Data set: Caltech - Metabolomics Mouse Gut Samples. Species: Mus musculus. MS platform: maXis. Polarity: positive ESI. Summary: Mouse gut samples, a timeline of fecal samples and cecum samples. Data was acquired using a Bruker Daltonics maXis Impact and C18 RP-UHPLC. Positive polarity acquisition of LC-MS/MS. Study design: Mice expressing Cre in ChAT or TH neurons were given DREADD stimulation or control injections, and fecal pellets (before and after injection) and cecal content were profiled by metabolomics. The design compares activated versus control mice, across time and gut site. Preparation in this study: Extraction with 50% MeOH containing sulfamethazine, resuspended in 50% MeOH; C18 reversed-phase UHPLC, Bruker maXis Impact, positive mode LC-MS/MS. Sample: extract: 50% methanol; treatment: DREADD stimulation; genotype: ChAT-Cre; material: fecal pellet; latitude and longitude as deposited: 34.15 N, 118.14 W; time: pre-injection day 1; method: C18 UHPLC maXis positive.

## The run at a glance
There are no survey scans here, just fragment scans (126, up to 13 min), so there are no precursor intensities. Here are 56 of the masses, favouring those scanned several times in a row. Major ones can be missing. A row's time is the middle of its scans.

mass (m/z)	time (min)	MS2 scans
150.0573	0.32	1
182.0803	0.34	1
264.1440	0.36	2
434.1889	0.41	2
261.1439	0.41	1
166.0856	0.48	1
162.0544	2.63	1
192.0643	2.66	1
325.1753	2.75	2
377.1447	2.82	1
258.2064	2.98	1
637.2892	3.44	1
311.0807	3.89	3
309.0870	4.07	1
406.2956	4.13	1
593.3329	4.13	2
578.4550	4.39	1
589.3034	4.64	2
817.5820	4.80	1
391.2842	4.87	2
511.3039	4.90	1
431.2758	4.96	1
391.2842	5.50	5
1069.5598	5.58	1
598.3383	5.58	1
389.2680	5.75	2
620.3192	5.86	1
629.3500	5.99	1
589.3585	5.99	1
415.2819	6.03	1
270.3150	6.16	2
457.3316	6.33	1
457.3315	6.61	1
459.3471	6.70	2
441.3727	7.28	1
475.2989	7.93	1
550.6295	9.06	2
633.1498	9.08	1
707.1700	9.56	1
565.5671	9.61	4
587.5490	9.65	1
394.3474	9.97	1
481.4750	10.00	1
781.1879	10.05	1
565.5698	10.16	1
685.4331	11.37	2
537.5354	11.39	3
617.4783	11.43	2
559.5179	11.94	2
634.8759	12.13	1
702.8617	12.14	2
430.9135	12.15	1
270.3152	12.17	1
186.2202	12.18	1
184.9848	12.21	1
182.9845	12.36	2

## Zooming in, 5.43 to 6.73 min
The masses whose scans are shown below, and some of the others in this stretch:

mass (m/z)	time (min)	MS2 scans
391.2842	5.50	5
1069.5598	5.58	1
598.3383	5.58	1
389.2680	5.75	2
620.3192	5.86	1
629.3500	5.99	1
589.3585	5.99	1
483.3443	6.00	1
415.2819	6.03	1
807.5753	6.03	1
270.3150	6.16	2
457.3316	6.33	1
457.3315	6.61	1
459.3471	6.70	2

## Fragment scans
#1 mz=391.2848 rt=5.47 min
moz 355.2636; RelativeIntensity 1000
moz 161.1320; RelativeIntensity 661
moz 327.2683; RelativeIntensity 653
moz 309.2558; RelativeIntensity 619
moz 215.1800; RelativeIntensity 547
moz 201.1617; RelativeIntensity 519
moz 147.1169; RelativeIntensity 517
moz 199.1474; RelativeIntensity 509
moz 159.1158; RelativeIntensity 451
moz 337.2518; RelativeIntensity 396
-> C24H38O4, seen as [M+H]+. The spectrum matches 12-Ketolithocholic acid, CC(CCC(=O)O)C1CCC2C3CCC4CC(O)CCC4(C)C3CC(=O)C12C (MSI level 2).
Fragment ions: 147.1169 C11H15+; 159.1158 C12H15+; 161.1320 C12H17+; 199.1474 C15H19+; 201.1617 C15H21+; 309.2558 C23H33+; 327.2683 C23H35O+ (loss of CH2O2 + H2O); 337.2518 C24H33O+ (loss of 3 H2O)

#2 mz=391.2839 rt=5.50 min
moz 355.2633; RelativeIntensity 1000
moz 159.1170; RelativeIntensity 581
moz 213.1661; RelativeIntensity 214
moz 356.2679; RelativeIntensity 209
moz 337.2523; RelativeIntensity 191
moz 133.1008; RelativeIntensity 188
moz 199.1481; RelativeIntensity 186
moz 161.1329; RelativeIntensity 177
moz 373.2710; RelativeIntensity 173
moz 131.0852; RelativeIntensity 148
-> C24H39O4+; most likely C24H40O5 as [M+H-H2O]+. No structure assigned. Likely class: Steroids and steroid derivatives.
Fragment ions: 131.0852 C10H11+; 133.1008 C10H13+; 199.1481 C15H19+; 337.2523 C24H33O+ (loss of 3 H2O); 355.2633 C24H35O2+ (loss of 2 H2O); 373.2710 C24H37O3+ (loss of H2O)
Possible structures (probability): 3alpha,12alpha-Dihydroxy-5beta-chol-8-en-24-oic Acid, CC(CCC(=O)O)C1CCC2C3=C(CC(O)C21C)C1(C)CCC(O)CC1CC3 as [M+H]+ (0.16); cholic acid, CC(CCC(=O)O)C1CCC2C3C(O)CC4CC(O)CCC4(C)C3CC(O)C12C as [M+H-H2O]+ (0.10); avicholic acid, CC(CCC(=O)O)C1C(O)CC2C3C(O)CC4CC(O)CCC4(C)C3CCC21C as [M+H-H2O]+ (0.03); other (0.71)

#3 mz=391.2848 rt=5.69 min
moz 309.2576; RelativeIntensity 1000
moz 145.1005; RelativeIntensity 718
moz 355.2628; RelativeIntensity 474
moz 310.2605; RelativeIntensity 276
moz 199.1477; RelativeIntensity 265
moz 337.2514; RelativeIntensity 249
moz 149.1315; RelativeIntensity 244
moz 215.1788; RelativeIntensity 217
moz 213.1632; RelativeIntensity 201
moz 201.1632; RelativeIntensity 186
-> [M+H]+ of 12-Ketolithocholic acid (C24H38O4); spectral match. CC(CCC(=O)O)C1CCC2C3CCC4CC(O)CCC4(C)C3CC(=O)C12C No standard was run, so an isomer is possible.
Fragment ions: 145.1005 C11H13+; 149.1315 C11H17+; 199.1477 C15H19+; 201.1632 C15H21+; 213.1632 C16H21+; 215.1788 C16H23+; 309.2576 C23H33+; 337.2514 C24H33O+ (loss of 3 H2O); 355.2628 C24H35O2+ (loss of 2 H2O)

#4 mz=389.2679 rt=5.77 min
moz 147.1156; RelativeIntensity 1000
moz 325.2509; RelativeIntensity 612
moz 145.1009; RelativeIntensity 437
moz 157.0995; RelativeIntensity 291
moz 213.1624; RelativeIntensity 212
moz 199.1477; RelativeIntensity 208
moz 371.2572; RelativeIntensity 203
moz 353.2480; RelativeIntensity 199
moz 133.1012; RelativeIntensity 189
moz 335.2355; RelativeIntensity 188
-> Composition C24H37O4+; not identified further. Likely class: Steroids and steroid derivatives.
Fragment ions: 133.1012 C10H13+; 145.1009 C11H13+; 147.1156 C11H15+; 157.0995 C12H13+; 199.1477 C15H19+; 213.1624 C16H21+; 325.2509 C23H33O+ (loss of CH2O2 + H2O); 335.2355 C24H31O+ (loss of 3 H2O); 371.2572 C24H35O3+ (loss of H2O)

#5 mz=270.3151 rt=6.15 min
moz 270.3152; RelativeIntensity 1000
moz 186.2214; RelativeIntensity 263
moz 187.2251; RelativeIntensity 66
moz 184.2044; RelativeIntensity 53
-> Composition C18H40N+; not identified further. Likely class: Organonitrogen compounds.
Fragment ions: 184.2044 C12H26N+ (loss of C6H14); 186.2214 C12H28N+ (loss of C6H12); 270.3152 C18H40N+ (precursor)

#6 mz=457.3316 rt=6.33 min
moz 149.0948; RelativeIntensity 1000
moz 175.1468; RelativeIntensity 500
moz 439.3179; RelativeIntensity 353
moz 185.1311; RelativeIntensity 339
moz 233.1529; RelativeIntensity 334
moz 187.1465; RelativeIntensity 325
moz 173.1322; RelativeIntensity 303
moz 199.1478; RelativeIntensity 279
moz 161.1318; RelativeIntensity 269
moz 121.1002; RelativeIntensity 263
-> Composition C29H45O4+; not identified further.
Fragment ions: 121.1002 C9H13+; 149.0948 C10H13O+; 161.1318 C12H17+; 173.1322 C13H17+; 175.1468 C13H19+; 185.1311 C14H17+; 187.1465 C14H19+; 199.1478 C15H19+; 233.1529 C15H21O2+; 439.3179 C29H43O3+ (loss of H2O)

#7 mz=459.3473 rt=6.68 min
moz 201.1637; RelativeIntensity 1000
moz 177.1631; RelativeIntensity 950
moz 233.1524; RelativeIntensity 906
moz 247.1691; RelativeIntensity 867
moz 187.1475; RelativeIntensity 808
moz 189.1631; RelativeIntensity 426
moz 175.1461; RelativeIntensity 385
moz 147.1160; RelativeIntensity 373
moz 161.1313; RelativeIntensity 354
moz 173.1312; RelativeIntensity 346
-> C29H47O4+; most likely C29H46O4 as [M+H]+. No structure assigned.
Fragment ions: 147.1160 C11H15+; 161.1313 C12H17+; 173.1312 C13H17+; 175.1461 C13H19+; 177.1631 C13H21+; 187.1475 C14H19+; 189.1631 C14H21+; 201.1637 C15H21+; 233.1524 C15H21O2+; 247.1691 C16H23O2+

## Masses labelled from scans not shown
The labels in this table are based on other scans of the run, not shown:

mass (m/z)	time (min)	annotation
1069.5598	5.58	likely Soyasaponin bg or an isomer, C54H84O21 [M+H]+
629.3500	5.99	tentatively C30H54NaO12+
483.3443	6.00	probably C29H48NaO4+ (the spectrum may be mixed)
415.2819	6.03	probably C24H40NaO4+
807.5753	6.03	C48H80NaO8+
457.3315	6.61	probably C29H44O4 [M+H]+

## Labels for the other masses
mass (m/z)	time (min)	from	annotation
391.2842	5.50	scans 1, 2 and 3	putatively 12-Ketolithocholic acid, C24H38O4 [M+H]+
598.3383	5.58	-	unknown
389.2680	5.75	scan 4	C24H37O4+
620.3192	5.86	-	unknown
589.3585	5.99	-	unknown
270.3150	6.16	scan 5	C18H40N+
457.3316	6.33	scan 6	C29H45O4+
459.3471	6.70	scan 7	probably C29H46O4 [M+H]+